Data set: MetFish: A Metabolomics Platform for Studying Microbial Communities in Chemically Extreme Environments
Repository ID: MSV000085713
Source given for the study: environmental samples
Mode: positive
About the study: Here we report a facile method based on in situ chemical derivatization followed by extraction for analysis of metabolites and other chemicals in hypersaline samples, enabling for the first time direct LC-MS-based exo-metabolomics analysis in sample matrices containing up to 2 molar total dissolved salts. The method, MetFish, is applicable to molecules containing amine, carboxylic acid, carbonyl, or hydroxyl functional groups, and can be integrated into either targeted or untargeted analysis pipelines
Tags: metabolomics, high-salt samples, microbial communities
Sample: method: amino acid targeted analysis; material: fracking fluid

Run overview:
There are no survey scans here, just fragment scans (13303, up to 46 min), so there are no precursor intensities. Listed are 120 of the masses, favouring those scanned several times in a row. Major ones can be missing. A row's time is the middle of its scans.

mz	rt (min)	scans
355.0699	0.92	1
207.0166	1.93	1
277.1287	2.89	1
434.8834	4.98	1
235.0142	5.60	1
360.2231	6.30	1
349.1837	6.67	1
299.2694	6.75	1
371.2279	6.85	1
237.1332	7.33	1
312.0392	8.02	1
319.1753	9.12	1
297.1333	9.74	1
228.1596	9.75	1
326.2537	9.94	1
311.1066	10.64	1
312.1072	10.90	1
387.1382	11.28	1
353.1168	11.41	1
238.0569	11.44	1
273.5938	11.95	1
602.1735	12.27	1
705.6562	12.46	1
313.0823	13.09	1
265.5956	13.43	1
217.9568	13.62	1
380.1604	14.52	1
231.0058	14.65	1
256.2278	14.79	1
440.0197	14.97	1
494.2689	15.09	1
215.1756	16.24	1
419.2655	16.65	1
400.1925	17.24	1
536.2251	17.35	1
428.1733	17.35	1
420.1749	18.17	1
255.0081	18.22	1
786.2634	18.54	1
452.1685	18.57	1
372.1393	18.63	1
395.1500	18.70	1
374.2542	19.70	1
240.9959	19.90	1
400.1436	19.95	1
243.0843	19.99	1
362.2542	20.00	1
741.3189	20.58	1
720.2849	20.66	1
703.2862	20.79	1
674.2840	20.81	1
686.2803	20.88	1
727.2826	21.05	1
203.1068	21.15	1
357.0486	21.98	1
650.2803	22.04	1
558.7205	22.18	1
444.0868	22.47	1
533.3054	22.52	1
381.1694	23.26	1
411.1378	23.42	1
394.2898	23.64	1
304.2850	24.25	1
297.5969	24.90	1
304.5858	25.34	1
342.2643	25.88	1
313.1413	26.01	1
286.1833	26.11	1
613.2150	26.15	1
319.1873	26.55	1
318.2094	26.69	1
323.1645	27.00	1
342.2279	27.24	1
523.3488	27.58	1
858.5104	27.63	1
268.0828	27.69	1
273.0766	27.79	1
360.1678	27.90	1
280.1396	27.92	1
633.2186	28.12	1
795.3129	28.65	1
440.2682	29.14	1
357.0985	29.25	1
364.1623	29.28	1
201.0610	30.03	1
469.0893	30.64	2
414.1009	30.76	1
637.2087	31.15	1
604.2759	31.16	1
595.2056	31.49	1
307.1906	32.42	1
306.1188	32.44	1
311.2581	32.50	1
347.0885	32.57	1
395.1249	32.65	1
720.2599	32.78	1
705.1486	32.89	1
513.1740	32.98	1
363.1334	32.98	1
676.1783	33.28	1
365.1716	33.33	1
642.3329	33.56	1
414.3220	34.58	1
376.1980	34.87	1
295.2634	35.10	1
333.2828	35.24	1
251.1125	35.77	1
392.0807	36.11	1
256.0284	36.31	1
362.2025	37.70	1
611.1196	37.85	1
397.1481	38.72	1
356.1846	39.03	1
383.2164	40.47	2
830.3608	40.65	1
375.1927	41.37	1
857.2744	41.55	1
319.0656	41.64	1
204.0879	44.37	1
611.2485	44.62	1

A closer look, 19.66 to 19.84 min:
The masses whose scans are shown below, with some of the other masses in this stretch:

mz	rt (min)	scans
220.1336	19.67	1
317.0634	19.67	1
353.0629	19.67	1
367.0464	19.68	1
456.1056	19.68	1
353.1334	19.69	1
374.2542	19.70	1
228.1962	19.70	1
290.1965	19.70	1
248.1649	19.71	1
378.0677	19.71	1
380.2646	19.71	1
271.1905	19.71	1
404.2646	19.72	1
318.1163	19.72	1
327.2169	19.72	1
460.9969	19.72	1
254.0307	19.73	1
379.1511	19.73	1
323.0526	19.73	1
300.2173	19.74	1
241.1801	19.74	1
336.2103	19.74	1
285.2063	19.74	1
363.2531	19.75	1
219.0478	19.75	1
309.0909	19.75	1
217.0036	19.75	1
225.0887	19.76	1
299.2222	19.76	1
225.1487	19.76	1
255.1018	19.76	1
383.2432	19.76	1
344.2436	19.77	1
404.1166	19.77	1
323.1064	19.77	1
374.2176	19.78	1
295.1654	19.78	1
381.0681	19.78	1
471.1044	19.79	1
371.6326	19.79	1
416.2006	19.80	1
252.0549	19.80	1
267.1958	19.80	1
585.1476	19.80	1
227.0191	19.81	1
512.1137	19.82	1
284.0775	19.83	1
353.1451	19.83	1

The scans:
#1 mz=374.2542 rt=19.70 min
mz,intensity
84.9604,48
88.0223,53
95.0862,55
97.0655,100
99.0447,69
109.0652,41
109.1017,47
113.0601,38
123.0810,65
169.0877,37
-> Composition C19H36NO6+; not identified further.
Peak formulas, by exact mass:
  169.0877: C9H13O3+
  123.0810: C8H11O+
  113.0601: C6H9O2+
  109.1017: C8H13+
  109.0652: C7H9O+
  99.0447: C5H7O2+
  97.0655: C6H9O+
  95.0862: C7H11+

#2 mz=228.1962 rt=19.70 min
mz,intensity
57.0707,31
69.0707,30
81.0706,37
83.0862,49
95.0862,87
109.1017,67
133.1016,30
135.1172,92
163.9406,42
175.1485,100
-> Composition C13H26NO2+; not identified further. Class: Fatty Acyls.
Peak formulas, by exact mass:
  175.1485: C13H19+ (loss of 2 H2O + NH3)
  135.1172: C10H15+
  133.1016: C10H13+
  109.1017: C8H13+
  95.0862: C7H11+
  83.0862: C6H11+
  81.0706: C6H9+
  69.0707: C5H9+
  57.0707: C4H9+

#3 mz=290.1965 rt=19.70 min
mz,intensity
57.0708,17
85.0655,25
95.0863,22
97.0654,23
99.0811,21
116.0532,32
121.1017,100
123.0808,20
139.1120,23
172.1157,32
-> Likely formula C14H24O5 ([M+NH4]+, ion C14H28NO5+).
Peak formulas, by exact mass:
  139.1120: C9H15O+
  123.0808: C8H11O+
  121.1017: C9H13+
  99.0811: C6H11O+
  97.0654: C6H9O+
  95.0863: C7H11+
  85.0655: C5H9O+
  57.0708: C4H9+

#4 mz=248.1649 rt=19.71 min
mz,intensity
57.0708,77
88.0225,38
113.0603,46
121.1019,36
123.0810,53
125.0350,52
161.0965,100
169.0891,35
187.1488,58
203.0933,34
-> Composition C15H22NO2+; not identified further.
Peak formulas, by exact mass:
  187.1488: C14H19+ (loss of CH3NO2)
  169.0891: C12H11N+•
  161.0965: C11H13O+ (loss of C4H9NO)
  123.0810: C8H11O+
  121.1019: C9H13+
  113.0603: C6H9O2+
  57.0708: C4H9+

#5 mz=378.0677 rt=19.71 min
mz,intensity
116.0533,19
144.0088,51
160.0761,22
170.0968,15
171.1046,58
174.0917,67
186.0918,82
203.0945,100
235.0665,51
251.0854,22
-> Best ion formula, uncertain: C17H17ClN3O3S+.
Peak formulas, by exact mass:
  235.0665: C12H13NO2S+•
  203.0945: C12H13NO2+•
  186.0918: C12H12NO+
  160.0761: C10H10NO+
  116.0533: C5H10NS+

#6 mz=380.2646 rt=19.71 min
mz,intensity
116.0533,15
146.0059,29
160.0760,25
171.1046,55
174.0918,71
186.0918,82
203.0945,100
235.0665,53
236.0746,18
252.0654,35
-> Ranked ion formulas (unconfirmed): C18H38NO7+ 0.43.

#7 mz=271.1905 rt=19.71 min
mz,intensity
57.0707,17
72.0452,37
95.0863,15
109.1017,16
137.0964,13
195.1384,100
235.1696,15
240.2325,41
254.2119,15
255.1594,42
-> Likely formula C15H26O4 ([M+H]+, ion C15H27O4+).
Peak formulas, by exact mass:
  255.1594: C14H23O4+ (loss of CH4)
  235.1696: C15H23O2+ (loss of 2 H2O)
  195.1384: C12H19O2+ (loss of C3H8O2)
  137.0964: C9H13O+
  109.1017: C8H13+
  95.0863: C7H11+
  57.0707: C4H9+

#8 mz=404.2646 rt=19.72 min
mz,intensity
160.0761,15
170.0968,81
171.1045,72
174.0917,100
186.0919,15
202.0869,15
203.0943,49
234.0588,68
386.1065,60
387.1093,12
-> Ranked ion formulas (unconfirmed): C20H38NO7+ 0.48.

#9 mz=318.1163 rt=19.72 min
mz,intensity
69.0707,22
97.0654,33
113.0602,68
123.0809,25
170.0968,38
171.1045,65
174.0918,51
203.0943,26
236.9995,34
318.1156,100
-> Best ion formula, uncertain: C17H20NO3S+. This ion alone may not settle the call.
Peak formulas, by exact mass:
  318.1156: precursor
  203.0943: C12H13NO2+•
  123.0809: C8H11O+
  113.0602: C6H9O2+
  97.0654: C6H9O+
  69.0707: C5H9+

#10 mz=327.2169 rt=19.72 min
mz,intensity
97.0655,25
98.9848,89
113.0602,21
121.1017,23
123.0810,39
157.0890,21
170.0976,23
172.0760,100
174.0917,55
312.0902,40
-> Composition C18H31O5+; not identified further. This ion alone may not settle the call. Much of the strong signal is not assigned to this ion.

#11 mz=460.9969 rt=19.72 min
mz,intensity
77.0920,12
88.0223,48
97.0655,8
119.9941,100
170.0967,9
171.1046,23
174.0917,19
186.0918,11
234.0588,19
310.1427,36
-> By mass alone: 97.0655 C6H9O+.

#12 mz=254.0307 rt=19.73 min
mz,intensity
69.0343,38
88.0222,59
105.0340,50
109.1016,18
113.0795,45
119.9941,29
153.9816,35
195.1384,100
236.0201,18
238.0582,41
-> Precursor loses H2O to 236.0201. By mass alone: 69.0343 C4H5O+.

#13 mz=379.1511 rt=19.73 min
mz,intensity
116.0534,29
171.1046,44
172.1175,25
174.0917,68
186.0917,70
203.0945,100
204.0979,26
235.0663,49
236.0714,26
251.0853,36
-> Ranked ion formulas (unconfirmed): C19H27N2O2S2+ 0.18.

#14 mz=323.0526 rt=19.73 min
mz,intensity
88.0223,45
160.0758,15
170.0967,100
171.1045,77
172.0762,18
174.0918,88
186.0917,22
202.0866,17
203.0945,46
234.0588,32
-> Formula C14H14N2O3S2 ([M+H]+), rings plus double bonds: 9. No structure assigned.
Peak formulas, by exact mass:
  234.0588: C12H12NO2S+ (loss of C2H3NOS)
  203.0945: C12H13NO2+•
  202.0866: C12H12NO2+
  186.0917: C12H12NO+
  172.0762: C11H10NO+
  160.0758: C10H10NO+
  88.0223: C3H6NS+

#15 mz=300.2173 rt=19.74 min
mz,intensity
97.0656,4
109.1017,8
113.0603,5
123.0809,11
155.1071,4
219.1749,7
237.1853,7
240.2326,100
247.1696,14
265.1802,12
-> Best ion formula, uncertain: C16H30NO4+.
Peak formulas, by exact mass:
  265.1802: C16H25O3+ (loss of H2O + NH3)
  247.1696: C16H23O2+ (loss of 2 H2O + NH3)
  237.1853: C15H25O2+ (loss of CH5NO2)
  219.1749: C15H23O+
  155.1071: C9H15O2+
  123.0809: C8H11O+
  113.0603: C6H9O2+
  109.1017: C8H13+
  97.0656: C6H9O+

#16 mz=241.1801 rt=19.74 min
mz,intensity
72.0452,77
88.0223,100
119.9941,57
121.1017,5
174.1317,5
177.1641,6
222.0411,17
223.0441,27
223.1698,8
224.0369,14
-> Likely formula C14H24O3 ([M+H]+, ion C14H25O3+). Much of the strong signal is not assigned to this ion.

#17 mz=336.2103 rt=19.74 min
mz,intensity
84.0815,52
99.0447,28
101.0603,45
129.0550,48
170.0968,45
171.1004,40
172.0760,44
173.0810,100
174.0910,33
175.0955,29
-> By mass alone: 129.0550 C6H9O3+, 101.0603 C5H9O2+, 99.0447 C5H7O2+, 84.0815 C5H10N+.

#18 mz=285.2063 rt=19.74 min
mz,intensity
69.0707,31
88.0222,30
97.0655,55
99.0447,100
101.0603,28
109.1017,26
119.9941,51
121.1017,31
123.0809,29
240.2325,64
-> Composition C16H29O4+; not identified further.
Peak formulas, by exact mass:
  123.0809: C8H11O+
  121.1017: C9H13+
  109.1017: C8H13+
  101.0603: C5H9O2+
  99.0447: C5H7O2+
  97.0655: C6H9O+
  69.0707: C5H9+

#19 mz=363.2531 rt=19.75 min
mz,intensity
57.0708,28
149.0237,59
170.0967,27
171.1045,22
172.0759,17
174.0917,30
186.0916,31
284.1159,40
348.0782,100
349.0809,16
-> Composition C22H35O4+; not identified further. This scan alone may not settle the call.

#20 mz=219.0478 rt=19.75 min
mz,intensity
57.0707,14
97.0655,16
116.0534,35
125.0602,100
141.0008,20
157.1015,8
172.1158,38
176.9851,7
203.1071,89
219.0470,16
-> Best ion formula, uncertain: C12H11O2S+. This ion alone may not settle the call.

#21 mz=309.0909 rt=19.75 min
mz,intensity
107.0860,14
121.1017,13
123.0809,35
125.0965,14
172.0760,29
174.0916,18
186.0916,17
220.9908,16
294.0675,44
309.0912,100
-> Ranked ion formulas (unconfirmed): C14H17N2O4S+ 0.78. If right, neutral C14H16N2O4S, [M+H]+. Under C14H17N2O4S+: peaks explained: 186.0916 C12H12NO+, 172.0760 C11H10NO+, 125.0965 C8H13O+, 123.0809 C8H11O+, 121.1017 C9H13+, 107.0860 C8H11+.

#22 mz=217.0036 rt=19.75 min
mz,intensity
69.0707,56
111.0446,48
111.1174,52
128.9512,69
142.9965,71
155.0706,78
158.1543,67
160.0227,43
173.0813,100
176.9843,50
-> Likely inorganic or metal-containing ion.

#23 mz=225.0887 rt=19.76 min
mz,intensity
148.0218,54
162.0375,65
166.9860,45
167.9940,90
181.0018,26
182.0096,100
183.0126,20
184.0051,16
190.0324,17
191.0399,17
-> Composition C13H14NaO2+; not identified further. This ion alone may not settle the call.

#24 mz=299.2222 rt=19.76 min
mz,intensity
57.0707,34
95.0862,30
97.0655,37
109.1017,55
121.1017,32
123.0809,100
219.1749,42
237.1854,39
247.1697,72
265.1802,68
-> Likely formula C17H30O4 ([M+H]+, ion C17H31O4+).
Peak formulas, by exact mass:
  265.1802: C16H25O3+
  247.1697: C16H23O2+
  237.1854: C15H25O2+ (loss of C2H6O2)
  219.1749: C15H23O+
  123.0809: C8H11O+
  121.1017: C9H13+
  109.1017: C8H13+
  97.0655: C6H9O+
  95.0862: C7H11+
  57.0707: C4H9+

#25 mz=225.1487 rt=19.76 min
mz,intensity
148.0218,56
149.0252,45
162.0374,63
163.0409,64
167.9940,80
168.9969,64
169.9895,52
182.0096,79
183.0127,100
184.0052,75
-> Unknown.

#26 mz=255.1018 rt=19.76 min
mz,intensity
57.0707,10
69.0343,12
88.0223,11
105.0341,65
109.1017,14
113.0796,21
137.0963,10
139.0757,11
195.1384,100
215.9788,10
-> By mass alone: 69.0343 C4H5O+, 57.0707 C4H9+.

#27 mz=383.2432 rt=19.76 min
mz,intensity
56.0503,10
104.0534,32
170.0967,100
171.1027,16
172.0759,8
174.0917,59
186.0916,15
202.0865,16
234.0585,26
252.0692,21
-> By mass alone: 56.0503 C3H6N+.

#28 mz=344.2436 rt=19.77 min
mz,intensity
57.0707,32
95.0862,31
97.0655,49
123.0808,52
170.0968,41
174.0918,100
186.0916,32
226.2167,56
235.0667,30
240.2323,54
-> Composition C18H34NO5+; not identified further.
Peak formulas, by exact mass:
  186.0916: C12H12NO+
  123.0808: C8H11O+
  97.0655: C6H9O+
  95.0862: C7H11+
  57.0707: C4H9+

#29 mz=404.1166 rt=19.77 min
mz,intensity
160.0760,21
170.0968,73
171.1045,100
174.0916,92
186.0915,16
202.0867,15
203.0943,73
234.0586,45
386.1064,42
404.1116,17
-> Best ion formula, uncertain: C20H22NO6S+.
Peak formulas, by exact mass:
  386.1064: C20H20NO5S+ (loss of H2O)
  234.0586: C12H12NO2S+
  203.0943: C12H13NO2+•
  202.0867: C12H12NO2+
  186.0915: C12H12NO+
  160.0760: C10H10NO+

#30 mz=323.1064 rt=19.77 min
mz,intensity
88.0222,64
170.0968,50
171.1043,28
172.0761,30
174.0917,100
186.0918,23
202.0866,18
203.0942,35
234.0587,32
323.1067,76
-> Best ion formula, uncertain: C15H19N2O4S+. The call may need more than this one scan.
Peak formulas, by exact mass:
  323.1067: precursor
  234.0587: C12H12NO2S+ (loss of C3H7NO2)
  203.0942: C12H13NO2+•
  202.0866: C12H12NO2+
  186.0918: C12H12NO+
  172.0761: C11H10NO+
  88.0222: C3H6NS+
Structure candidates for C15H18N2O4S [M+H]+, most likely first:
  CN(C)c1cccc2c(S(=O)(=O)N(C)CC(=O)O)cccc12 0.22
  CC(NS(=O)(=O)c1cccc2c(N(C)C)cccc12)C(=O)O 0.10
  none of these 0.68

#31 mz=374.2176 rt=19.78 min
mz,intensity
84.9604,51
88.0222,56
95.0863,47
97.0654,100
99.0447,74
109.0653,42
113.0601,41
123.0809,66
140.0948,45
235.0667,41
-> By mass alone: 123.0809 C8H11O+, 113.0601 C6H9O2+, 109.0653 C7H9O+, 99.0447 C5H7O2+, 97.0654 C6H9O+, 95.0863 C7H11+.

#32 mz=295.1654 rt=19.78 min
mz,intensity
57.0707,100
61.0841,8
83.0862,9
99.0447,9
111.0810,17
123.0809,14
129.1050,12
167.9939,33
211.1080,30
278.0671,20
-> By mass alone: 123.0809 C8H11O+, 111.0810 C7H11O+, 99.0447 C5H7O2+, 83.0862 C6H11+, 57.0707 C4H9+.

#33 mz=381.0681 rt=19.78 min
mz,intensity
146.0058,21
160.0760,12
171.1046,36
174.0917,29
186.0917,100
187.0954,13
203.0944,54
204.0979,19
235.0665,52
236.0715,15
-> Not annotated.

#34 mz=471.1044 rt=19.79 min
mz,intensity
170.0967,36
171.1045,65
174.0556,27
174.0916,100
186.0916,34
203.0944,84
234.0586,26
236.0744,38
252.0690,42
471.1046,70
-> Ranked ion formulas (unconfirmed): C14H25N4O10P2+ 0.56. If right, neutral C14H24N4O10P2, [M+H]+. Under C14H25N4O10P2+: fragments: 203.0944 C10H11N4O+, 186.0916 C12H12NO+.

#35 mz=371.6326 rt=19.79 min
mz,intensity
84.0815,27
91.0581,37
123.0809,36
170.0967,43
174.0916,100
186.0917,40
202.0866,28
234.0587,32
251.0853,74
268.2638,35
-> By mass alone: 123.0809 C8H11O+, 84.0815 C5H10N+.

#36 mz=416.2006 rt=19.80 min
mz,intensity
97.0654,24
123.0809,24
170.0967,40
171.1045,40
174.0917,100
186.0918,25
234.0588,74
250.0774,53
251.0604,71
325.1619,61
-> By mass alone: 123.0809 C8H11O+, 97.0654 C6H9O+.

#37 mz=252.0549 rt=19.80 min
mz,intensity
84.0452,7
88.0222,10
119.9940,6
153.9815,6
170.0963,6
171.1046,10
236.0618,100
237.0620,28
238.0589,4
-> By mass alone: 84.0452 C4H6NO+.

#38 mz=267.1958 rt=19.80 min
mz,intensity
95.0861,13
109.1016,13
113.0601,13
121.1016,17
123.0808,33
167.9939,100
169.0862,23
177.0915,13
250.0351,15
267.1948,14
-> Best ion formula, uncertain: C16H27O3+.
Peak formulas, by exact mass:
  267.1948: precursor
  169.0862: C9H13O3+ (loss of C7H14)
  123.0808: C8H11O+
  121.1016: C9H13+
  113.0601: C6H9O2+
  109.1016: C8H13+
  95.0861: C7H11+

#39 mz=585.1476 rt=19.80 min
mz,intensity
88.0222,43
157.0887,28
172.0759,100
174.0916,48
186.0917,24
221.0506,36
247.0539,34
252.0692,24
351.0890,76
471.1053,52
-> No confident match or formula.

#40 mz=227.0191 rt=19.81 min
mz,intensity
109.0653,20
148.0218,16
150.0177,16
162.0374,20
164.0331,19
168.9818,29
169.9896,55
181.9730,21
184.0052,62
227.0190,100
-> No annotation.

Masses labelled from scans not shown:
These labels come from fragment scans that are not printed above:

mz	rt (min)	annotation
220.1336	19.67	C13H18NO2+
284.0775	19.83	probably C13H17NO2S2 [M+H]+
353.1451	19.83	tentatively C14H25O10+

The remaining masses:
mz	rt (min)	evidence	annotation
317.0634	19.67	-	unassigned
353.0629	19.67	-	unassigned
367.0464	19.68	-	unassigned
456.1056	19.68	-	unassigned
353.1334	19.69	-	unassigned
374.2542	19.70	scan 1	C19H36NO6+
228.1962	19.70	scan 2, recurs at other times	C13H26NO2+ (perhaps background, or a peak's tail)
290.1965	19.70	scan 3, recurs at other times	probably C14H24O5 [M+NH4]+ (perhaps background, or a peak's tail)
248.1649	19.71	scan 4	C15H22NO2+
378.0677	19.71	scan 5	tentatively C17H17ClN3O3S+
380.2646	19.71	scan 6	unassigned
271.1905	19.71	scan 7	probably C15H26O4 [M+H]+
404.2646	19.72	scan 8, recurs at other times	unassigned (perhaps background, or a peak's tail)
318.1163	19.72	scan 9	tentatively C17H20NO3S+
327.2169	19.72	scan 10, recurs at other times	probably C18H31O5+ (the spectrum may be mixed) (perhaps background, or a peak's tail)
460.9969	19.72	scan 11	unassigned
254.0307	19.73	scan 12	unassigned
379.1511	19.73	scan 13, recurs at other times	unassigned (perhaps background, or a peak's tail)
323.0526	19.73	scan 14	probably C14H14N2O3S2 [M+H]+
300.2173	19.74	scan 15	tentatively C16H30NO4+
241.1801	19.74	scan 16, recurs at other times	probably C14H24O3 [M+H]+ (the spectrum may be mixed) (perhaps background, or a peak's tail)
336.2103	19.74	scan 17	unassigned
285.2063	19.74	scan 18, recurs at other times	C16H29O4+ (perhaps background, or a peak's tail)
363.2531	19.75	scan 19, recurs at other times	probably C22H35O4+ (perhaps background, or a peak's tail)
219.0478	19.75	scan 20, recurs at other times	tentatively C12H11O2S+ (perhaps background, or a peak's tail)
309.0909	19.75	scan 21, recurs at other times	unassigned (perhaps background, or a peak's tail)
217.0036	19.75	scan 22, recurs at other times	probably an inorganic or metal-containing ion (perhaps background, or a peak's tail)
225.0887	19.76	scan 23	probably C13H14NaO2+
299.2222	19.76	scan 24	probably C17H30O4 [M+H]+
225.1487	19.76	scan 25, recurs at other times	unassigned (perhaps background, or a peak's tail)
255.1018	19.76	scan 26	unassigned
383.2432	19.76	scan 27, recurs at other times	unassigned (perhaps background, or a peak's tail)
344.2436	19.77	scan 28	C18H34NO5+
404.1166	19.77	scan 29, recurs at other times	tentatively C20H22NO6S+ (perhaps background, or a peak's tail)
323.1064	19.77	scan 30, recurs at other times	tentatively C15H19N2O4S+ (perhaps background, or a peak's tail)
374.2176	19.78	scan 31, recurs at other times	unassigned (perhaps background, or a peak's tail)
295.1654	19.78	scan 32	unassigned
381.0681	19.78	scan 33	unassigned
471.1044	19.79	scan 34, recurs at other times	unassigned (perhaps background, or a peak's tail)
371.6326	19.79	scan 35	unassigned
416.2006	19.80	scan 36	unassigned
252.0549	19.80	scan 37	unassigned
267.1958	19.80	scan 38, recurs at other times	tentatively C16H27O3+ (perhaps background, or a peak's tail)
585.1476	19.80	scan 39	unassigned
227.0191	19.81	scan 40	unassigned
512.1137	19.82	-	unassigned